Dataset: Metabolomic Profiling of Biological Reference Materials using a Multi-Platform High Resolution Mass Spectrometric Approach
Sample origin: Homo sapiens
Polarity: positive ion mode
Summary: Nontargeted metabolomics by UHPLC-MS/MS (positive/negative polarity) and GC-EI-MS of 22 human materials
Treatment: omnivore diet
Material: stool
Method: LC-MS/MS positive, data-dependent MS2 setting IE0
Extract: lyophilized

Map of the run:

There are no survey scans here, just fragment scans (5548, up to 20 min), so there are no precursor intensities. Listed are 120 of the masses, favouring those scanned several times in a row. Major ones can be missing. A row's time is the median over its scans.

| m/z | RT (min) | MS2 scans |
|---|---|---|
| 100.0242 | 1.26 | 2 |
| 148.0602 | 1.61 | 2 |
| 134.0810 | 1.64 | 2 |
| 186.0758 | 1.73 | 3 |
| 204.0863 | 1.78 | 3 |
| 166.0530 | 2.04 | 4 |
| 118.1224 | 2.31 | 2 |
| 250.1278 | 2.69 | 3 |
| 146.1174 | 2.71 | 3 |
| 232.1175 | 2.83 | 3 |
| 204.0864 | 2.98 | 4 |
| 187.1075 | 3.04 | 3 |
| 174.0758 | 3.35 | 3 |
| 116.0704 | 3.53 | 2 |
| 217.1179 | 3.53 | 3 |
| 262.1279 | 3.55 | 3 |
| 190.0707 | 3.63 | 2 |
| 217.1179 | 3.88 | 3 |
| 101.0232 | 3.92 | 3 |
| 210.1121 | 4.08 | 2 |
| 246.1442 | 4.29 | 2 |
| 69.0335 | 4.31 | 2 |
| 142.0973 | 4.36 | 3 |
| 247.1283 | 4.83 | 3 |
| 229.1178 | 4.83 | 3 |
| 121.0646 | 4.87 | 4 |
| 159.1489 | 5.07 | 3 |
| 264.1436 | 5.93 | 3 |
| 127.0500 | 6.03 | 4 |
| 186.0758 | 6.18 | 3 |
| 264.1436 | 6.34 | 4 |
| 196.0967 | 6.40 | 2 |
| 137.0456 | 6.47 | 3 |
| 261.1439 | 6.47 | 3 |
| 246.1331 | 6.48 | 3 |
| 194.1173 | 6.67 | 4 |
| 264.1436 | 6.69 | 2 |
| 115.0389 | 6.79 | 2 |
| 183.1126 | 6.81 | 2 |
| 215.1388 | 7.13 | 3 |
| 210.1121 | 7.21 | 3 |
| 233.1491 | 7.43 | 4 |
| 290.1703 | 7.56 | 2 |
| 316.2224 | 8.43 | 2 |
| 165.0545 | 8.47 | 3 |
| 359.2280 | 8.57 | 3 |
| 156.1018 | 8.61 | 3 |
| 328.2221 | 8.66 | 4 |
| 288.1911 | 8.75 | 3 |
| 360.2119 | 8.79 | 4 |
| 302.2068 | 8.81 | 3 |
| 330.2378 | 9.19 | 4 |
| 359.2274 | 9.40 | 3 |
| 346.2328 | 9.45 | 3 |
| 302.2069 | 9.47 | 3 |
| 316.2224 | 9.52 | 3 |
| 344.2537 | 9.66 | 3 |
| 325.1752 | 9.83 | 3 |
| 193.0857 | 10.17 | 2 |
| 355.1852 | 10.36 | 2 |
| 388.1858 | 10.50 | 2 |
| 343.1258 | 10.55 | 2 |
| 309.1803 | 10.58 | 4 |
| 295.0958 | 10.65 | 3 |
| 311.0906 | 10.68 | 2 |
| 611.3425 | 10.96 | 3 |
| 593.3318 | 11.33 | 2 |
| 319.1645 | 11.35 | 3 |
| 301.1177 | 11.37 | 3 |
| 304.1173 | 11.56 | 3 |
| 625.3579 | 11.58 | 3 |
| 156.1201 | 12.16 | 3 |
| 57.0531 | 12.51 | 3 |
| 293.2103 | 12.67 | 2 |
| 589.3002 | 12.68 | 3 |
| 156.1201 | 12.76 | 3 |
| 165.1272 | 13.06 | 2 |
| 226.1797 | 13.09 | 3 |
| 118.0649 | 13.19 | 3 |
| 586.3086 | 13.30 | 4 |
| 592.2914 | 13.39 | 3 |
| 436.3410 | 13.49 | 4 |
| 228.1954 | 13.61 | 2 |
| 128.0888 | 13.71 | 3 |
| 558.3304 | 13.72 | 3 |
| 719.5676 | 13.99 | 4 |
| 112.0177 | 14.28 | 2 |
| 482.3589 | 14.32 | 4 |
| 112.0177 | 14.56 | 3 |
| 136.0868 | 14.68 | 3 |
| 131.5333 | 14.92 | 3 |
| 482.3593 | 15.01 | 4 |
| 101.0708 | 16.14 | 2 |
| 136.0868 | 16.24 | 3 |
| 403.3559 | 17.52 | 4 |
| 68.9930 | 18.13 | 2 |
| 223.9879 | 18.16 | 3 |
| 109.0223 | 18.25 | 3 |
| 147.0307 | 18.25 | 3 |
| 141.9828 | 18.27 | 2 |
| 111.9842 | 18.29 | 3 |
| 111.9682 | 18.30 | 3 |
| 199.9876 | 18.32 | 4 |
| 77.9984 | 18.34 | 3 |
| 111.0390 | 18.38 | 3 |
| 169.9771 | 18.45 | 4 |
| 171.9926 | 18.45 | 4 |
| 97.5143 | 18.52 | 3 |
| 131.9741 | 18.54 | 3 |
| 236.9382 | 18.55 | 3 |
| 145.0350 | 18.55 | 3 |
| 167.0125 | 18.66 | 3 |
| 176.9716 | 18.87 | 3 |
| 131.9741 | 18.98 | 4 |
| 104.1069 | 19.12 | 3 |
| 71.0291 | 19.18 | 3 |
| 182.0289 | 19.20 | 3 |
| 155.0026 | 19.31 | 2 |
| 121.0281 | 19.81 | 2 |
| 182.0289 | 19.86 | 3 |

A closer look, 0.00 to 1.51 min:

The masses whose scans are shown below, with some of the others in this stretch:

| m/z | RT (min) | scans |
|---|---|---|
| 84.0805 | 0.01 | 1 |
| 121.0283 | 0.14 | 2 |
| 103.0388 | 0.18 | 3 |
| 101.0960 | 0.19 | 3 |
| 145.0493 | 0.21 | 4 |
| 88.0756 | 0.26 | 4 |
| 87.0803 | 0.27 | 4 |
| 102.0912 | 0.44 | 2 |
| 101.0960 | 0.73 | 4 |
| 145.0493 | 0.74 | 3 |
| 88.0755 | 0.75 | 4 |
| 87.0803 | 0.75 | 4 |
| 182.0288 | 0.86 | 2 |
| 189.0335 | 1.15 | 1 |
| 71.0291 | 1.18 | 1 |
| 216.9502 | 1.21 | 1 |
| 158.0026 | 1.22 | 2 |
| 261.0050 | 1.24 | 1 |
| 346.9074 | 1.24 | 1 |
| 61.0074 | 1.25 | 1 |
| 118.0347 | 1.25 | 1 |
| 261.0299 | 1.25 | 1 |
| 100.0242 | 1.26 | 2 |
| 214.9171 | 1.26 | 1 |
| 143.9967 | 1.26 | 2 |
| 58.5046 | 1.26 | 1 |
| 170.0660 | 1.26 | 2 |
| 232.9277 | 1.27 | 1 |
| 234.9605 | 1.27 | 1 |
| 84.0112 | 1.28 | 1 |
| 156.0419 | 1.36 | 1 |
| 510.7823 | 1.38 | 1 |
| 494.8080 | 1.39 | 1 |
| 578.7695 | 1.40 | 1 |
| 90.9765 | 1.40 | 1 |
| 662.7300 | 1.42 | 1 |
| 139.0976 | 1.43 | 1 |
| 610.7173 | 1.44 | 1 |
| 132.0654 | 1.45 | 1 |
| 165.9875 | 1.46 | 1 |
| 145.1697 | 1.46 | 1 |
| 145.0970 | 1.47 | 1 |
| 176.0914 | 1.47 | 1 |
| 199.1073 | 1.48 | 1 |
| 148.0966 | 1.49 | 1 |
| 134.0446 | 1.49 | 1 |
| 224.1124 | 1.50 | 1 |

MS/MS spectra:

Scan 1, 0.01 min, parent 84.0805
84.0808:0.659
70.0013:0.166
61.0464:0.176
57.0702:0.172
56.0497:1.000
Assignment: Ion C5H10N+, likely [M+H]+ of C5H9N; structure open.
Ranked candidates for C5H9N [M+H]+: Pentanenitrile, CCCCC#N: 37%; 2-Methylbutyronitrile, CCC(C)C#N: 7%; 2-ethyl-3-methyl-2H-azirine, CCC1N=C1C: 6%; something else: 50%
Peak assignments: m/z 56.0497 C3H6N+ loss of C2H4; m/z 57.0702 C4H9+ loss of HCN; m/z 84.0808 C5H10N+ precursor

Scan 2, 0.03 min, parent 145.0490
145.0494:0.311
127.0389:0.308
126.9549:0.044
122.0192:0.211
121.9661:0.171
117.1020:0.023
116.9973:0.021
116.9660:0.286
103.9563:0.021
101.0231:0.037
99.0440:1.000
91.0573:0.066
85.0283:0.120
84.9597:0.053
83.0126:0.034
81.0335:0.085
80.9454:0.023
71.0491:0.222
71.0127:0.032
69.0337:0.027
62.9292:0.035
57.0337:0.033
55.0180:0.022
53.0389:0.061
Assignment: Ion formula C6H9O4+; adduct and structure open. May be an in-source fragment.
Peak assignments: m/z 53.0389 C4H5+ loss of C2H4O4; m/z 71.0491 C4H7O+ loss of C2H2O3; m/z 81.0335 C5H5O+ loss of CH2O2 + H2O; m/z 85.0283 C4H5O2+ loss of C2H4O2; m/z 99.0440 C5H7O2+ loss of CH2O2; m/z 127.0389 C6H7O3+ loss of H2O; m/z 145.0494 C6H9O4+ precursor

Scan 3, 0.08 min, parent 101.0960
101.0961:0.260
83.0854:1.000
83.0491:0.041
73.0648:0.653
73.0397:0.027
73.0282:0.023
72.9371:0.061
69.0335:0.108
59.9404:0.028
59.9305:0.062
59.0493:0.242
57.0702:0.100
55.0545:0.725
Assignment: Ion C6H13O+, likely [M+H]+ of C6H12O; structure open.
Peak assignments: m/z 55.0545 C4H7+ loss of C2H6O; m/z 57.0702 C4H9+ loss of C2H4O; m/z 59.0493 C3H7O+ loss of C3H6; m/z 73.0648 C4H9O+ loss of C2H4; m/z 83.0854 C6H11+ loss of H2O; m/z 101.0961 C6H13O+ precursor

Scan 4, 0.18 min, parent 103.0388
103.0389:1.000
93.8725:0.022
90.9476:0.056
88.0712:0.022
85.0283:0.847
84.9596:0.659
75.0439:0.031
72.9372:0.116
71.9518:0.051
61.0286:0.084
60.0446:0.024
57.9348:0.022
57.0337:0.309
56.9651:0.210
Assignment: Ion C4H7O3+, likely [M+H]+ of C4H6O3; structure open.
Ranked candidates for C4H6O3 [M+H]+: Acetoacetic acid, CC(=O)CC(=O)O: 7%; O=C1CC(O)CO1: 6%; 3,4-dihydroxybut-3-en-2-one, CC(=O)C(O)=CO: 5%; something else: 82%
Peak assignments: m/z 57.0337 C3H5O+ loss of CH2O2; m/z 61.0286 C2H5O2+ loss of C2H2O; m/z 85.0283 C4H5O2+ loss of H2O; m/z 103.0389 C4H7O3+ precursor

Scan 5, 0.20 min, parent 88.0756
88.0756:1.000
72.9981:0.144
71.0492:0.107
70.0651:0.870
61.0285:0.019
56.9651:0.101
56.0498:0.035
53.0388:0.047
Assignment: Ion formula C4H10NO+; adduct and structure open. May be an in-source fragment.
Peak assignments: m/z 53.0388 C4H5+ loss of H2O + NH3; m/z 56.0498 C3H6N+ loss of CH4O; m/z 70.0651 C4H8N+ loss of H2O; m/z 71.0492 C4H7O+ loss of NH3; m/z 88.0756 C4H10NO+ precursor

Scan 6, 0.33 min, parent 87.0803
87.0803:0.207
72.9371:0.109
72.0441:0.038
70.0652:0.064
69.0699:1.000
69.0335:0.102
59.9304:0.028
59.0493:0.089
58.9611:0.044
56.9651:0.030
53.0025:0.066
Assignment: Ion C5H11O+, likely [M+H]+ of C5H10O; structure open.
Ranked candidates for C5H10O [M+H]+: Cyclopentanol, OC1CCCC1: 19%; 2-methyl-3-buten-2-ol, C=CC(C)(C)O: 5%; something else: 76%
Peak assignments: m/z 59.0493 C3H7O+ loss of C2H4; m/z 69.0699 C5H9+ loss of H2O; m/z 87.0803 C5H11O+ precursor

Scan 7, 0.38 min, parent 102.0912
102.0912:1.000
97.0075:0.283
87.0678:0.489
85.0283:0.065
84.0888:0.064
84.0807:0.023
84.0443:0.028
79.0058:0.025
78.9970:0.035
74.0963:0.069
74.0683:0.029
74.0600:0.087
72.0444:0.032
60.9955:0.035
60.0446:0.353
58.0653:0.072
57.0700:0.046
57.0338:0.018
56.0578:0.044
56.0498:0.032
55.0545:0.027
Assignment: Ion formula C5H12NO+; adduct and structure open.
Peak assignments: m/z 55.0545 C4H7+ loss of CH5NO; m/z 56.0498 C3H6N+ loss of C2H6O; m/z 57.0700 C4H9+ loss of CH3NO; m/z 58.0653 C3H8N+ loss of C2H4O; m/z 60.0446 C2H6NO+ loss of C3H6; m/z 72.0444 C3H6NO+ loss of C2H6; m/z 74.0600 C3H8NO+ loss of C2H4; m/z 74.0963 C4H12N+ loss of CO; m/z 84.0807 C5H10N+ loss of H2O; m/z 102.0912 C5H12NO+ precursor

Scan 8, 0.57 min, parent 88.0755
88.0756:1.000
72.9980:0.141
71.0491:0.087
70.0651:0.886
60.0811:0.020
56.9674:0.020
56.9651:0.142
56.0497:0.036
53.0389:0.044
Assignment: Ion formula C4H10NO+; adduct and structure open. May be an in-source fragment.
Peak assignments: m/z 53.0389 C4H5+ loss of H2O + NH3; m/z 56.0497 C3H6N+ loss of CH4O; m/z 70.0651 C4H8N+ loss of H2O; m/z 71.0491 C4H7O+ loss of NH3; m/z 88.0756 C4H10NO+ precursor

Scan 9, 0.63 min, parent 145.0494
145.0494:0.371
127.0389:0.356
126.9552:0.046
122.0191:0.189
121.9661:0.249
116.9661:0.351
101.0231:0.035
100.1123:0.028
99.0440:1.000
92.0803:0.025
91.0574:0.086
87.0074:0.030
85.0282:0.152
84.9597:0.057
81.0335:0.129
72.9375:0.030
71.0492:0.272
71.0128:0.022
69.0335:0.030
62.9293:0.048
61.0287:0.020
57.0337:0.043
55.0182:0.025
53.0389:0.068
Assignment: Ion formula C6H9O4+; adduct and structure open.
Peak assignments: m/z 53.0389 C4H5+ loss of C2H4O4; m/z 57.0337 C3H5O+ loss of C3H4O3; m/z 71.0492 C4H7O+ loss of C2H2O3; m/z 81.0335 C5H5O+ loss of CH2O2 + H2O; m/z 85.0282 C4H5O2+ loss of C2H4O2; m/z 99.0440 C5H7O2+ loss of CH2O2; m/z 127.0389 C6H7O3+ loss of H2O; m/z 145.0494 C6H9O4+ precursor

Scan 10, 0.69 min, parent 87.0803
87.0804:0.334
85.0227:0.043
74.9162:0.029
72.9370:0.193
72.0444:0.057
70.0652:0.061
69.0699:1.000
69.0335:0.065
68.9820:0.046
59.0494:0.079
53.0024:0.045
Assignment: Ion C5H11O+, likely [M+H]+ of C5H10O; structure open.
Ranked candidates for C5H10O [M+H]+: Cyclopentanol, OC1CCCC1: 19%; 2-methyl-3-buten-2-ol, C=CC(C)(C)O: 5%; something else: 76%
Peak assignments: m/z 59.0494 C3H7O+ loss of C2H4; m/z 69.0699 C5H9+ loss of H2O; m/z 87.0804 C5H11O+ precursor

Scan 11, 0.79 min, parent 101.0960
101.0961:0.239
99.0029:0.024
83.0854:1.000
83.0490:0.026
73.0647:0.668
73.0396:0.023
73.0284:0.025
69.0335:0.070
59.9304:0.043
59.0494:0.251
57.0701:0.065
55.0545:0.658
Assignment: Ion C6H13O+, likely [M+H]+ of C6H12O; structure open.
Peak assignments: m/z 55.0545 C4H7+ loss of C2H6O; m/z 57.0701 C4H9+ loss of C2H4O; m/z 59.0494 C3H7O+ loss of C3H6; m/z 73.0647 C4H9O+ loss of C2H4; m/z 83.0854 C6H11+ loss of H2O; m/z 101.0961 C6H13O+ precursor

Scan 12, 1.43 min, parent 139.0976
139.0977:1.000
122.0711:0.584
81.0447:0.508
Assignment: Ion formula C6H11N4+; adduct and structure open. Likely class: Diazines.
Peak assignments: m/z 81.0447 C4H5N2+ loss of C2H6N2; m/z 122.0711 C6H8N3+ loss of NH3; m/z 139.0977 C6H11N4+ precursor

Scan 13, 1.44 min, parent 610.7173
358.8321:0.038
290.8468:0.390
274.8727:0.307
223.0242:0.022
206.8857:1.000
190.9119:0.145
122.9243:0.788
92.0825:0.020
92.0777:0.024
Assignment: Reads as inorganic or metal-containing ion.

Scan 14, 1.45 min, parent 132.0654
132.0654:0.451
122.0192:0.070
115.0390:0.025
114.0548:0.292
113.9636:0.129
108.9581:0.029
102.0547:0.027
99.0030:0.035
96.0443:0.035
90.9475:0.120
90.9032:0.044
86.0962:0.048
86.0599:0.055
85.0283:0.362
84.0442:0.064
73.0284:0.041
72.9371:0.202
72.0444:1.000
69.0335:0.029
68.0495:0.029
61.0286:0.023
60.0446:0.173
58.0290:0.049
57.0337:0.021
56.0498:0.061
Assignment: Level 3: related to the [M+H-H2O]+ ion of Kanosamine, NC(C(O)C=O)C(O)C(O)CO, with -CH2O (-30.0106 Da). 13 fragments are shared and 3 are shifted. That gives C5H10NO3+. The scaffold is a hypothesis.
Peak assignments: m/z 56.0498 C3H6N+ loss of C2H4O3; m/z 57.0337 C3H5O+ loss of C2H5NO2; m/z 58.0290 C2H4NO+ loss of C3H6O2; m/z 60.0446 C2H6NO+ loss of C3H4O2; m/z 61.0286 C2H5O2+ loss of C3H5NO; m/z 68.0495 C4H6N+ loss of CH2O2 + H2O; m/z 69.0335 C4H5O+ loss of CH5NO2; m/z 72.0444 C3H6NO+ loss of C2H4O2; m/z 73.0284 C3H5O2+ loss of C2H5NO; m/z 84.0442 C4H6NO+ loss of CH4O2; m/z 85.0283 C4H5O2+ loss of CH5NO; m/z 86.0599 C4H8NO+ loss of CH2O2; m/z 96.0443 C5H6NO+ loss of 2 H2O; m/z 102.0547 C4H8NO2+ loss of CH2O; m/z 114.0548 C5H8NO2+ loss of H2O; m/z 115.0390 C5H7O3+ loss of NH3; m/z 132.0654 C5H10NO3+ precursor

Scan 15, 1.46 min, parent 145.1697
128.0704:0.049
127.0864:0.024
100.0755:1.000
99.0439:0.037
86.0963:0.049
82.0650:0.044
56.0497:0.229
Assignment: Ion formula probably C8H21N2+. Some main peaks are unassigned, so the spectrum may be mixed.

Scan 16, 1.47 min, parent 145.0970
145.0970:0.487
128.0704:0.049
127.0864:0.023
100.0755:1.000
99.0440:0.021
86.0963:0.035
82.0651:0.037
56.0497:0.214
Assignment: Ion formula C6H13N2O2+; adduct and structure open.
Peak assignments: m/z 56.0497 C3H6N+ loss of C3H7NO2; m/z 100.0755 C5H10NO+ loss of CH3NO; m/z 128.0704 C6H10NO2+ loss of NH3; m/z 145.0970 C6H13N2O2+ precursor

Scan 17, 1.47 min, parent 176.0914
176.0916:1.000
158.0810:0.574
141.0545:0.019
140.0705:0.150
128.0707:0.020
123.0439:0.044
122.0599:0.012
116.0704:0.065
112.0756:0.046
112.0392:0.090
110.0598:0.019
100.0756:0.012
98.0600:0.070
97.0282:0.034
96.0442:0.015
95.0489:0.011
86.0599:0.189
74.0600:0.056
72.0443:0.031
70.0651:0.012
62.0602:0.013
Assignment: Ion formula C7H14NO4+; adduct and structure open.
Peak assignments: m/z 72.0443 C3H6NO+; m/z 74.0600 C3H8NO+; m/z 86.0599 C4H8NO+ loss of C3H6O3; m/z 97.0282 C5H5O2+; m/z 98.0600 C5H8NO+ loss of C2H6O3; m/z 112.0392 C5H6NO2+; m/z 112.0756 C6H10NO+ loss of CH2O2 + H2O; m/z 116.0704 C5H10NO2+ loss of C2H4O2; m/z 123.0439 C7H7O2+ loss of 2 H2O + NH3; m/z 140.0705 C7H10NO2+ loss of 2 H2O; m/z 158.0810 C7H12NO3+ loss of H2O; m/z 176.0916 C7H14NO4+ precursor

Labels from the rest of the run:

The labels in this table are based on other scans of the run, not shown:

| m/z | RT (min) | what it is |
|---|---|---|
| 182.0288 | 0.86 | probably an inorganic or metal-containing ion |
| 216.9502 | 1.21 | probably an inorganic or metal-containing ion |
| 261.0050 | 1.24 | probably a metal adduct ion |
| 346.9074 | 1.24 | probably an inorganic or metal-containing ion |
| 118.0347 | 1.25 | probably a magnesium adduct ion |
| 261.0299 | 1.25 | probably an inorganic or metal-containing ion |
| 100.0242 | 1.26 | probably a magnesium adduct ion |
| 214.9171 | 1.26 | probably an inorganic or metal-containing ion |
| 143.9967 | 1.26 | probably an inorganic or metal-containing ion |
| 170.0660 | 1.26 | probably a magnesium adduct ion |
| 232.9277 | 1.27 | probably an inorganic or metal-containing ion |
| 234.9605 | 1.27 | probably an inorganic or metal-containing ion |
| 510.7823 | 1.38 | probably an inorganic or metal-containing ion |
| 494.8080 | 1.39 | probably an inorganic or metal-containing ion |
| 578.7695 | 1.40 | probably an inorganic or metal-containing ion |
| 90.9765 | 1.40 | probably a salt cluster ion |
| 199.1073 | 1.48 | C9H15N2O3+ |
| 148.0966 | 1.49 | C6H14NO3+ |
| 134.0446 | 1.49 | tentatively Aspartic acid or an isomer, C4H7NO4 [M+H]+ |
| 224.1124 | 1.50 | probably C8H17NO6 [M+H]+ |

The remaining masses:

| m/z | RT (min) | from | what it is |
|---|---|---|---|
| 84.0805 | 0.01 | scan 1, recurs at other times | probably C5H9N [M+H]+ (perhaps background, or a peak's tail) |
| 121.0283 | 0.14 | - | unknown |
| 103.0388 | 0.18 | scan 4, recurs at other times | probably C4H6O3 [M+H]+ (perhaps background, or a peak's tail) |
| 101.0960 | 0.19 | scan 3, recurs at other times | probably C6H12O [M+H]+ (perhaps background, or a peak's tail) |
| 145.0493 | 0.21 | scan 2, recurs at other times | C6H9O4+ (perhaps background, or a peak's tail) |
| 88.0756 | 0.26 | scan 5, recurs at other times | C4H10NO+ (perhaps background, or a peak's tail) |
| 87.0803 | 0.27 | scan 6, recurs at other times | probably C5H10O [M+H]+ (perhaps background, or a peak's tail) |
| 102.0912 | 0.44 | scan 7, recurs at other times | C5H12NO+ (perhaps background, or a peak's tail) |
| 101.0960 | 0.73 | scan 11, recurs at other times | probably C6H12O [M+H]+ (perhaps background, or a peak's tail) |
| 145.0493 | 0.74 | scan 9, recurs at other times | C6H9O4+ (perhaps background, or a peak's tail) |
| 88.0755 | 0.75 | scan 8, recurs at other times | C4H10NO+ (perhaps background, or a peak's tail) |
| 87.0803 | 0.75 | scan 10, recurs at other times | probably C5H10O [M+H]+ (perhaps background, or a peak's tail) |
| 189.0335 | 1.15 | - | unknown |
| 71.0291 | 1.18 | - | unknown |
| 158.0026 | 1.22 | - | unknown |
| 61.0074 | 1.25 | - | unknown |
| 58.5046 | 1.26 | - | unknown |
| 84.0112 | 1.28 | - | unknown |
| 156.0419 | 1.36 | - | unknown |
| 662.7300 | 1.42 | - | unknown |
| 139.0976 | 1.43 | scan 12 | C6H11N4+ |
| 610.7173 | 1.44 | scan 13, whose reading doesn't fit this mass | unknown |
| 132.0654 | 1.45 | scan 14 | C5H10NO3+ |
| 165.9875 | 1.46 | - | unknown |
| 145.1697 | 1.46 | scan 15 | tentatively C8H21N2+ (the spectrum may be mixed) |
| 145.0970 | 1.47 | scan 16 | C6H13N2O2+ |
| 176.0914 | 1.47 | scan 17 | C7H14NO4+ |